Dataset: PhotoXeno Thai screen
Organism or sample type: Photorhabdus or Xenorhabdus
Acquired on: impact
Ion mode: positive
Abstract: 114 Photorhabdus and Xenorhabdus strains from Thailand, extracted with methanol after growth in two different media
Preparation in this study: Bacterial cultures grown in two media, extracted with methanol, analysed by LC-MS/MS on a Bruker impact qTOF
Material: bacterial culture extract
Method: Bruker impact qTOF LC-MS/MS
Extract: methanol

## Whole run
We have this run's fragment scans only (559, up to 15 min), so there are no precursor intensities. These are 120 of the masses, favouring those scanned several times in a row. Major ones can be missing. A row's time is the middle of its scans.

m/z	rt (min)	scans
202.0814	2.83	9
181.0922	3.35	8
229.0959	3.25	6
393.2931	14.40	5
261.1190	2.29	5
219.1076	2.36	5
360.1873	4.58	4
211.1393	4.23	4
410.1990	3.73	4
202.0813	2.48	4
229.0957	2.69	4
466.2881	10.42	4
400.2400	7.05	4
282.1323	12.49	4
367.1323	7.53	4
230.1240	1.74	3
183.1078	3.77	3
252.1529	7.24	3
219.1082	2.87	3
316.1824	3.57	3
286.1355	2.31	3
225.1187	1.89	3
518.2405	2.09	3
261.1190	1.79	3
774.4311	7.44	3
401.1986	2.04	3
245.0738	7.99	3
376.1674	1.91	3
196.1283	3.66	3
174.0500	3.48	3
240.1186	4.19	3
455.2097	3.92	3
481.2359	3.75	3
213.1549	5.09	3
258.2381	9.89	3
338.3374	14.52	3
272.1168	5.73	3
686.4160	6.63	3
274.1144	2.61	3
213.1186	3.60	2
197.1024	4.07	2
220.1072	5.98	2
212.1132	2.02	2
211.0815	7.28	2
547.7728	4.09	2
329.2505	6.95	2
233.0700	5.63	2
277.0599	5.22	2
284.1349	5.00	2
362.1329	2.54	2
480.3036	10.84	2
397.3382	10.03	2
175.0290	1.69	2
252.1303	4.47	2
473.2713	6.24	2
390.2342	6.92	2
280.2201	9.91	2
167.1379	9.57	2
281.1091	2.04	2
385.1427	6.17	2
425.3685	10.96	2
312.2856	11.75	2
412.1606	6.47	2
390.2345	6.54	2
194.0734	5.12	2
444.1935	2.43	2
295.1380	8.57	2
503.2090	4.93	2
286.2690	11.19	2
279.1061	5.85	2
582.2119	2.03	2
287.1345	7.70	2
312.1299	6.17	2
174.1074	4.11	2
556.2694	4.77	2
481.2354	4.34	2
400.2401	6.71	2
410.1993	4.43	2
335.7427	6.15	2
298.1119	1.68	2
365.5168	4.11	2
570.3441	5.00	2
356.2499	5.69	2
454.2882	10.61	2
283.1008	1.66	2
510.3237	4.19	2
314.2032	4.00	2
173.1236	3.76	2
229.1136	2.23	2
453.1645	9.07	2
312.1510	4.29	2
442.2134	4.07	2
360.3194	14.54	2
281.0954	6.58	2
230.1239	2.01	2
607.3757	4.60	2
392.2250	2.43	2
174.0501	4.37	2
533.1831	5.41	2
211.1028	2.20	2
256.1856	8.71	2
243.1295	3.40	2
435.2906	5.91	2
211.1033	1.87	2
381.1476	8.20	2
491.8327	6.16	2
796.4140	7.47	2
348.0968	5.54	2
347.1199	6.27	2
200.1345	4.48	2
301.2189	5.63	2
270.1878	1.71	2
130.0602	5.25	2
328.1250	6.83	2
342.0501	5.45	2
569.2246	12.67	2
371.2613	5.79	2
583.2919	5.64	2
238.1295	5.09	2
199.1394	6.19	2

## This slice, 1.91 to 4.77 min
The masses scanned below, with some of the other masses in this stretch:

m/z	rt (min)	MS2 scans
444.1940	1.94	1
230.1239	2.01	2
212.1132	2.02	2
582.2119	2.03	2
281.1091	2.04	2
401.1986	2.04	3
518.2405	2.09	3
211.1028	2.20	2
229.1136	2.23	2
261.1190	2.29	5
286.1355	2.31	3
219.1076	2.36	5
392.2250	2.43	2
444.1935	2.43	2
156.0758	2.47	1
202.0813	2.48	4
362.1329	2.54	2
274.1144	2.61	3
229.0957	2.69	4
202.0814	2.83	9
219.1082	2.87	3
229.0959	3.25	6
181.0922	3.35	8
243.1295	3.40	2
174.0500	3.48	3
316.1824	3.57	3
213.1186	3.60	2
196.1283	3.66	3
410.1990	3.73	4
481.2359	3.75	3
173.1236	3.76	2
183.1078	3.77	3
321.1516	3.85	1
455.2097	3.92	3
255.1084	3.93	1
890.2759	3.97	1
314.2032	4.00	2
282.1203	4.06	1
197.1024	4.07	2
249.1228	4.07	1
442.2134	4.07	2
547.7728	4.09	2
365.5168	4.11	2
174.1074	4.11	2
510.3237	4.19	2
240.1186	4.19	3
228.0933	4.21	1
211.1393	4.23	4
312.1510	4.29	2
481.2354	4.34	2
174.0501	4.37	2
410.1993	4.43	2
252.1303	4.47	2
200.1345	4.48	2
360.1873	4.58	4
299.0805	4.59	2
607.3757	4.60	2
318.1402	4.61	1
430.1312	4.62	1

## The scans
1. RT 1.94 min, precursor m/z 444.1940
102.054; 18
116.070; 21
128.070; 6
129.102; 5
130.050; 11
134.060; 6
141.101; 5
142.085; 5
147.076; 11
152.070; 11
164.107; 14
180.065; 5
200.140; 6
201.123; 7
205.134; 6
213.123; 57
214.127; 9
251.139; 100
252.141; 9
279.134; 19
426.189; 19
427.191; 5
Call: Fragments with one fitting formula: 116.070 C5H10NO2+, 102.054 C4H8NO2+. Ranked ion formulas (unconfirmed): C19H30N3O9+ 0.12.

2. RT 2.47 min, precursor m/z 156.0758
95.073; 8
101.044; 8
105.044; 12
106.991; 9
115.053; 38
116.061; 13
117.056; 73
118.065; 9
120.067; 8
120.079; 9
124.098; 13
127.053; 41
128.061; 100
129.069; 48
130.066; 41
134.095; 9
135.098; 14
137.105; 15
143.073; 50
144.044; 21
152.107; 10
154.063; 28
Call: Unknown.

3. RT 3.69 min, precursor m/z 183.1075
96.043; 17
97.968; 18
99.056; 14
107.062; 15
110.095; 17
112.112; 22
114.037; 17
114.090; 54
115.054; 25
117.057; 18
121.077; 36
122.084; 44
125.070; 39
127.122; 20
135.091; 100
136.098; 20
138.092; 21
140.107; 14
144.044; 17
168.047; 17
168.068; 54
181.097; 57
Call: Fragments with one fitting formula: 127.122 C7H15N2+, 112.112 C7H14N+.

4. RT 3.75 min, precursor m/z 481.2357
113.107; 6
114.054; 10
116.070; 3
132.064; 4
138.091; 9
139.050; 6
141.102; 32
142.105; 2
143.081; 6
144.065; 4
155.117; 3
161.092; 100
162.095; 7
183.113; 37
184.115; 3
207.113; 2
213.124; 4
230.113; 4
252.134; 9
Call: Fragments with one fitting formula: 113.107 C6H13N2+. Ranked ion formulas (unconfirmed): C20H37N2O11+ 0.08.

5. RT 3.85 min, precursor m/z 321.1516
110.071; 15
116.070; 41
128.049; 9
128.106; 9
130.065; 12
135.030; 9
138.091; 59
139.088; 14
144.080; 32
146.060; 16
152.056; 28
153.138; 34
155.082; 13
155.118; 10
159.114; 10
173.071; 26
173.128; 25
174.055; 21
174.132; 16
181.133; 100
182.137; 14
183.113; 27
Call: Fragments with one fitting formula: 116.070 C5H10NO2+.

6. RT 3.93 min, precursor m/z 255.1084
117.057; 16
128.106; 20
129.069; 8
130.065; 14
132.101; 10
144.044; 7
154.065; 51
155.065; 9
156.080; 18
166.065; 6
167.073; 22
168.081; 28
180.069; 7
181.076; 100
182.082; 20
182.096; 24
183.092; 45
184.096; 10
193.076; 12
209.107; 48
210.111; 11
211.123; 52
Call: Probably not a sample metabolite as such: calcium adduct ion, CaC12H23OS+. Estimated probability 0.56.

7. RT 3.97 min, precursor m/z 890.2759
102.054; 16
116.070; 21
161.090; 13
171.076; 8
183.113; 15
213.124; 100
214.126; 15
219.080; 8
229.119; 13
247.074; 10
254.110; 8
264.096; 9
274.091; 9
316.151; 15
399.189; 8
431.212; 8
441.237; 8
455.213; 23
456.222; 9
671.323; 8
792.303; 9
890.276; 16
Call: Fragments with one fitting formula: 116.070 C5H10NO2+, 102.054 C4H8NO2+.

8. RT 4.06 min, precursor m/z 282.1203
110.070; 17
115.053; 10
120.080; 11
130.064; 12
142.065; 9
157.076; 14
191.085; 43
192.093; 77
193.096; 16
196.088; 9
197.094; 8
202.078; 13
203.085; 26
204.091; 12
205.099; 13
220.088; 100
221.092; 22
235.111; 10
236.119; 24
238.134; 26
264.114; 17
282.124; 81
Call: Probably not a sample metabolite as such: calcium adduct ion, CaC10H23N2O3Na+. Estimated probability 0.58.

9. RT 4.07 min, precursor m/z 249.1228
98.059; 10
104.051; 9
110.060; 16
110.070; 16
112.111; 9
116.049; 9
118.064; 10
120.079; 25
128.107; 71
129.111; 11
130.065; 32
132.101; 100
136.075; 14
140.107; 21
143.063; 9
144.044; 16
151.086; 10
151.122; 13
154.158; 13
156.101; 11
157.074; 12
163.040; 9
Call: Fragments with one fitting formula: 112.111 C7H14N+. Ranked ion formulas (unconfirmed): C13H17N2O3+ 0.37.

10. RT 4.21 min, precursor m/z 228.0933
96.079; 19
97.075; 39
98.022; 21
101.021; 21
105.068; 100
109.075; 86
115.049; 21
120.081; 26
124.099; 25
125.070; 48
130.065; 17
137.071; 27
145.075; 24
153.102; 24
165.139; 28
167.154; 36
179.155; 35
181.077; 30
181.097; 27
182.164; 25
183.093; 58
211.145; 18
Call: Unassigned.

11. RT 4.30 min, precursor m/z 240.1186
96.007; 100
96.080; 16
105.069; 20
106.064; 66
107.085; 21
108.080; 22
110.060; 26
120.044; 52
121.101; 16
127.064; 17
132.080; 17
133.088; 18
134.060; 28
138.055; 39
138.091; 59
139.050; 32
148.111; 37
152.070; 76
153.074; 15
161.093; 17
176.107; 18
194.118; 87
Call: C12H18NO4+; most likely C12H17NO4 as [M+H]+. No structure assigned. This scan alone may not settle the call. Estimated probability 0.74.
Peak formulas, by exact mass:
96.007 C4H2NO2+
96.080 C6H10N+
105.069 C8H9+
106.064 C7H8N+
107.085 C8H11+
108.080 C7H10N+
110.060 C6H8NO+
120.044 C7H6NO+
121.101 C9H13+
132.080 C9H10N+
134.060 C8H8NO+
138.055 C7H8NO2+
138.091 C8H12NO+
148.111 C10H14N+
152.070 C8H10NO2+
176.107 C11H14NO+
194.118 C11H16NO2+
Chance of each structure for C12H17NO4 [M+H]+:
CC1=C(C(=O)O)C(C(C)C)C(C(=O)O)=C(C)N1: 0.11
CCCC1C(C(=O)O)=C(C)NC(C)=C1C(=O)O: 0.07
something else: 0.82

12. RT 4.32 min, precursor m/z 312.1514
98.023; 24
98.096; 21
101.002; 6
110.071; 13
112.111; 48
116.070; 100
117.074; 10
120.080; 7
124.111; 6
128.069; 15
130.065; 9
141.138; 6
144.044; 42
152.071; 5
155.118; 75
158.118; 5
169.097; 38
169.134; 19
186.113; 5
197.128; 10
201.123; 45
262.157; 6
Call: Best ion formula, uncertain: C14H22N3O5+. This scan alone may not settle the call. Estimated probability 0.74.
Peak formulas, by exact mass:
98.023 C4H4NO2+
98.096 C6H12N+
110.071 C5H8N3+
112.111 C7H14N+
116.070 C5H10NO2+
124.111 C8H14N+
128.069 C6H10NO2+
130.065 C9H8N+
141.138 C8H17N2+
144.044 C9H6NO+
152.071 C8H10NO2+
155.118 C8H15N2O+
158.118 C8H16NO2+
169.097 C8H13N2O2+
169.134 C9H17N2O+
186.113 C9H16NO3+
197.128 C10H17N2O2+
201.123 C9H17N2O3+

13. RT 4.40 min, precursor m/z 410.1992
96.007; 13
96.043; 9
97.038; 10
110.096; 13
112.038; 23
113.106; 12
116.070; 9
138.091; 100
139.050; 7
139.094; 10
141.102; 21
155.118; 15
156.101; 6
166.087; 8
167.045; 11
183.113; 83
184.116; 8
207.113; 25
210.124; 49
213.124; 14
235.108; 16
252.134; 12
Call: Fragments with one fitting formula: 116.070 C5H10NO2+, 113.106 C6H13N2+.

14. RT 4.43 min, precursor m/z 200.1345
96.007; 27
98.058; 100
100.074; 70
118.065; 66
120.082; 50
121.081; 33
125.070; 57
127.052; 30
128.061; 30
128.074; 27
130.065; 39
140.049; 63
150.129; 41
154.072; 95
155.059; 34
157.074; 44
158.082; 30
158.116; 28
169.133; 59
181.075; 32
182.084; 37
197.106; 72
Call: No annotation.

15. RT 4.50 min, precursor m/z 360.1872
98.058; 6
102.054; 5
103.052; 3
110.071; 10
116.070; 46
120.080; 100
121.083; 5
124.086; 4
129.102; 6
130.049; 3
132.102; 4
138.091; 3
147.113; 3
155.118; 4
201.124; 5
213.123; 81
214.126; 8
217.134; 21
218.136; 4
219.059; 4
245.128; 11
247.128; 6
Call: [M+H]+ of C19H25N3O4; probably Phe-Pro-Pro, NC(Cc1ccccc1)C(=O)N1CCCC1C(=O)N1CCCC1C(=O)O or a near isomer. Estimated probability 0.74. Class: Polypeptides.
Peak formulas, by exact mass:
98.058 C5H8NO+
102.054 C4H8NO2+
110.071 C5H8N3+
116.070 C5H10NO2+
124.086 C6H10N3+
129.102 C6H13N2O+
213.123 C10H17N2O3+
217.134 C13H17N2O+
245.128 C14H17N2O2+

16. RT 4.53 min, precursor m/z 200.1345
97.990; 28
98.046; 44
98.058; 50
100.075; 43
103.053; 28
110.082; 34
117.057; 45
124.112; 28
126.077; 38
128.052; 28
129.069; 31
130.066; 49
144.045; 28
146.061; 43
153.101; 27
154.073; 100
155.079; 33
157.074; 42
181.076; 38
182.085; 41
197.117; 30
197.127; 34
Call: Unknown.

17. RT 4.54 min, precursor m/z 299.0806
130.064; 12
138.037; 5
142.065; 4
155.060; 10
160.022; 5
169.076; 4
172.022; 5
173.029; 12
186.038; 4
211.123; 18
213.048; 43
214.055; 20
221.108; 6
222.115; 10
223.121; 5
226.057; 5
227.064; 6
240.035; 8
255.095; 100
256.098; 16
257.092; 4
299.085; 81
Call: Best ion formula, uncertain: C16H15N2O2S+. Estimated probability 0.72.
Peak formulas, by exact mass:
130.064 C9H8N+
138.037 C7H8NS+
142.065 C10H8N+
155.060 C10H7N2+
160.022 C9H6NS+
169.076 C11H9N2+
172.022 C10H6NS+
186.038 C11H8NS+
211.123 C14H15N2+
213.048 C12H9N2S+
221.108 C15H13N2+
227.064 C13H11N2S+
255.095 C15H15N2S+
299.085 precursor

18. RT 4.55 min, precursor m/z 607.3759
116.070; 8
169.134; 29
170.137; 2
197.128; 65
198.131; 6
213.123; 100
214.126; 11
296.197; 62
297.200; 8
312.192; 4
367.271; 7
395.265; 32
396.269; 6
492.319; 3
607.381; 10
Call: [M+H]+ of C30H50N6O7; a weak lead is CC(C)C(NC(=O)C1CCCN1)C(=O)NC(C(=O)NC(C(=O)N1CCCC1C(=O)N1CCCC1C(=O)O)C(C)C)C(C)C or something close to it. Estimated probability 0.65. Class: Polypeptides.
Peak formulas, by exact mass:
116.070 C5H10NO2+
169.134 C9H17N2O+
197.128 C10H17N2O2+
213.123 C10H17N2O3+
607.381 precursor

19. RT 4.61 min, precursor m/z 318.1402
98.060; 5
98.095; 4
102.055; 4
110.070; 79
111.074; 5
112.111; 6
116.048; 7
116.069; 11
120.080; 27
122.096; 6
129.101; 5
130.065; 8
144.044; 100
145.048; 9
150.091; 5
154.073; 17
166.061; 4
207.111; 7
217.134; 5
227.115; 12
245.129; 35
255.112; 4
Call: Best ion formula, uncertain: C16H20N3O4+. Estimated probability 0.65.
Peak formulas, by exact mass:
98.060 C5H8NO+
98.095 C6H12N+
102.055 C4H8NO2+
110.070 C5H8N3+
112.111 C7H14N+
116.048 C8H6N+
116.069 C5H10NO2+
122.096 C8H12N+
129.101 C6H13N2O+
130.065 C9H8N+
144.044 C9H6NO+
150.091 C9H12NO+
166.061 C7H8N3O2+
207.111 C11H15N2O2+
217.134 C13H17N2O+
227.115 C14H15N2O+
245.129 C14H17N2O2+
255.112 C15H15N2O2+

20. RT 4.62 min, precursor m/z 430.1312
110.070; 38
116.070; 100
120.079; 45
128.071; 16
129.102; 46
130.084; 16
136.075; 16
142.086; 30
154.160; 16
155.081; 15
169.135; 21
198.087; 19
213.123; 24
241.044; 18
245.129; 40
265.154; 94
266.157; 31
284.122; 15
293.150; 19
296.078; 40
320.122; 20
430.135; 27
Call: [M+H]+ of C19H19N5O7; best candidate, uncertain: O=c1[nH]c(=O)c2nc(-c3c[nH]c4ccccc34)c(=O)n(CC(O)C(O)C(O)CO)c2[nH]1. Estimated probability 0.51. Class: Pteridines and derivatives. This scan alone may not settle the call.
Peak formulas, by exact mass:
110.070 C5H8N3+
116.070 C5H10NO2+
128.071 C6H10NO2+
129.102 C6H13N2O+
136.075 C8H10NO+
142.086 C7H12NO2+
155.081 C7H11N2O2+
198.087 C8H12N3O3+
241.044 C9H9N2O6+
245.129 C14H17N2O2+
430.135 precursor
Chance of each structure for C19H19N5O7 [M+H]+:
O=c1[nH]c(=O)c2nc(-c3c[nH]c4ccccc34)c(=O)n(CC(O)C(O)C(O)CO)c2[nH]1: 0.51
something else: 0.49

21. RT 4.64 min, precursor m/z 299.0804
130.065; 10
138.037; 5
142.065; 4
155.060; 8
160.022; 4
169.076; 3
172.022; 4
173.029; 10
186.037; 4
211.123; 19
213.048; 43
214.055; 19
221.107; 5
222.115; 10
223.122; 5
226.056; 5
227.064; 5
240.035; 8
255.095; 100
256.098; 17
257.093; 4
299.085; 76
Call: Best ion formula, uncertain: C16H15N2O2S+. Estimated probability 0.72.
Peak formulas, by exact mass:
130.065 C9H8N+
138.037 C7H8NS+
155.060 C10H7N2+
160.022 C9H6NS+
186.037 C11H8NS+
211.123 C14H15N2+
213.048 C12H9N2S+
221.107 C15H13N2+
223.122 C15H15N2+
227.064 C13H11N2S+
255.095 C15H15N2S+
299.085 precursor

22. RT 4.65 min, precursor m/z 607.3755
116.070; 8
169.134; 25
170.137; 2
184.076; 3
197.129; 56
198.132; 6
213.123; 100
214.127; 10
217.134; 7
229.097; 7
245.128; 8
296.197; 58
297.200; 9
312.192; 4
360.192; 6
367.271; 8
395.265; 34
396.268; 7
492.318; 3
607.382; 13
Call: [M+H]+ of C30H50N6O7; a weak lead is CC(C)C(NC(=O)C1CCCN1)C(=O)NC(C(=O)NC(C(=O)N1CCCC1C(=O)N1CCCC1C(=O)O)C(C)C)C(C)C or something close to it. Estimated probability 0.64. Class: Polypeptides.
Peak formulas, by exact mass:
116.070 C5H10NO2+
169.134 C9H17N2O+
197.129 C10H17N2O2+
213.123 C10H17N2O3+
217.134 C13H17N2O+
360.192 C19H26N3O4+
607.382 precursor

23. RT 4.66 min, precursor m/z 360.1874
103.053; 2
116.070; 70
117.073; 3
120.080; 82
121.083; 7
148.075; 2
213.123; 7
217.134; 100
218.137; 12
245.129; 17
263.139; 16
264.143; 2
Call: [M+H]+ of C19H25N3O4; a weak lead is Pro-Phe-Pro, O=C(NC(Cc1ccccc1)C(=O)N1CCCC1C(=O)O)C1CCCN1 or something close to it. Estimated probability 0.52. Class: Polypeptides.
Peak formulas, by exact mass:
116.070 C5H10NO2+
213.123 C10H17N2O3+
217.134 C13H17N2O+
245.129 C14H17N2O2+
263.139 C14H19N2O3+
Chance of each structure for C19H25N3O4 [M+H]+:
Pro-Phe-Pro, O=C(NC(Cc1ccccc1)C(=O)N1CCCC1C(=O)O)C1CCCN1: 0.48
Phe-Pro-Pro, NC(Cc1ccccc1)C(=O)N1CCCC1C(=O)N1CCCC1C(=O)O: 0.08
something else: 0.44

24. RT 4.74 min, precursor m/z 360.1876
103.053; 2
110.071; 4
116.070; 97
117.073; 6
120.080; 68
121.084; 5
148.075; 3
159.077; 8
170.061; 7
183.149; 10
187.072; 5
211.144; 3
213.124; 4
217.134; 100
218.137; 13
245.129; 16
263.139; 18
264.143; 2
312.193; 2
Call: [M+H]+ of C19H25N3O4; a weak lead is Pro-Phe-Pro, O=C(NC(Cc1ccccc1)C(=O)N1CCCC1C(=O)O)C1CCCN1 or something close to it. Estimated probability 0.52. Class: Polypeptides.
Peak formulas, by exact mass:
116.070 C5H10NO2+
159.077 C6H11N2O3+
170.061 C11H8NO+
183.149 C10H19N2O+
217.134 C13H17N2O+
245.129 C14H17N2O2+
263.139 C14H19N2O3+
Chance of each structure for C19H25N3O4 [M+H]+:
Pro-Phe-Pro, O=C(NC(Cc1ccccc1)C(=O)N1CCCC1C(=O)O)C1CCCN1: 0.47
Phe-Pro-Pro, NC(Cc1ccccc1)C(=O)N1CCCC1C(=O)N1CCCC1C(=O)O: 0.08
something else: 0.45

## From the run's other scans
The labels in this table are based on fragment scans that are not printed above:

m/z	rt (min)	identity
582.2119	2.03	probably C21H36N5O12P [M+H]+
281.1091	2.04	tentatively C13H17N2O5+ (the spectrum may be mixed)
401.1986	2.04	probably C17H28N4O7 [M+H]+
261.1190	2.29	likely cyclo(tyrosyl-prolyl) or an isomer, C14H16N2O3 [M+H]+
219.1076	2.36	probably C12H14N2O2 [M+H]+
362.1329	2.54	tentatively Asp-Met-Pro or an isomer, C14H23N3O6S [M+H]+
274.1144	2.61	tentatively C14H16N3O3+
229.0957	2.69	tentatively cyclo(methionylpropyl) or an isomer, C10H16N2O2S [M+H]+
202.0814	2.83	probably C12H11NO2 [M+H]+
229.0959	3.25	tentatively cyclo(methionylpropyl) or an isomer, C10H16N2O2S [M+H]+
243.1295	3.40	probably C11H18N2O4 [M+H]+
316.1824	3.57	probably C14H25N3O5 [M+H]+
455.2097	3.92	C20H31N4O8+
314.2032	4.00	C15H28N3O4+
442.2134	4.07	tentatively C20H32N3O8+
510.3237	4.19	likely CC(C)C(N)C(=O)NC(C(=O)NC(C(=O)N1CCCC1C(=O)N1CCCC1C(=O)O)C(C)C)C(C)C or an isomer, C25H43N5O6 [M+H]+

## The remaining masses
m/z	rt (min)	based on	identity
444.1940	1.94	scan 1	not assigned
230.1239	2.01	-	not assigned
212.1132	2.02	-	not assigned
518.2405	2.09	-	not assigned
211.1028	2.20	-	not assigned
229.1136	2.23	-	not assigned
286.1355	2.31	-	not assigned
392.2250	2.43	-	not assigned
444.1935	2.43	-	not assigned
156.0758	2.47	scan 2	not assigned
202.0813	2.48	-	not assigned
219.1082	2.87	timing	probably [M+NH4]+ of the molecule that gives 202.0814 (C12H11NO2)
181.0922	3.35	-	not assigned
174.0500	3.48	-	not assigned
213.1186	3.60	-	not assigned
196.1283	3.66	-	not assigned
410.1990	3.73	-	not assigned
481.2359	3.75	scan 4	not assigned
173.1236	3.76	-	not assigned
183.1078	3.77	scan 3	not assigned
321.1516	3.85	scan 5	not assigned
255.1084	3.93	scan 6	probably a calcium adduct ion
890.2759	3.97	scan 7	not assigned
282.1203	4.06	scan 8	probably a calcium adduct ion
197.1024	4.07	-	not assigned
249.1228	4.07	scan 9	not assigned
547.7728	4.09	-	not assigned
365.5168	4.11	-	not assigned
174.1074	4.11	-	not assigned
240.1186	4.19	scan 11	probably C12H17NO4 [M+H]+
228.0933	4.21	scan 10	not assigned
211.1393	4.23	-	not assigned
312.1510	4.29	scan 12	tentatively C14H22N3O5+
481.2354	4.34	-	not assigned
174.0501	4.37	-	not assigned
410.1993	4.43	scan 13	not assigned
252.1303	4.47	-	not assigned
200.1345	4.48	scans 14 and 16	not assigned
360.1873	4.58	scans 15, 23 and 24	likely Phe-Pro-Pro or an isomer, C19H25N3O4 [M+H]+
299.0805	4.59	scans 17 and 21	tentatively C16H15N2O2S+
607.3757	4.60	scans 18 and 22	tentatively CC(C)C(NC(=O)C1CCCN1)C(=O)NC(C(=O)NC(C(=O)N1CCCC1C(=O)N1CCCC1C(=O)O)C(C)C)C(C)C or an isomer, C30H50N6O7 [M+H]+
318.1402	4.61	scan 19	tentatively C16H20N3O4+
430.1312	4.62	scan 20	tentatively O=c1[nH]c(=O)c2nc(-c3c[nH]c4ccccc34)c(=O)n(CC(O)C(O)C(O)CO)c2[nH]1, C19H19N5O7 [M+H]+

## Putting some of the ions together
- At 2.83 min, 2 masses probably come from one molecule, C12H11NO2: 202.0814 [M+H]+ and 219.1082 [M+NH4]+.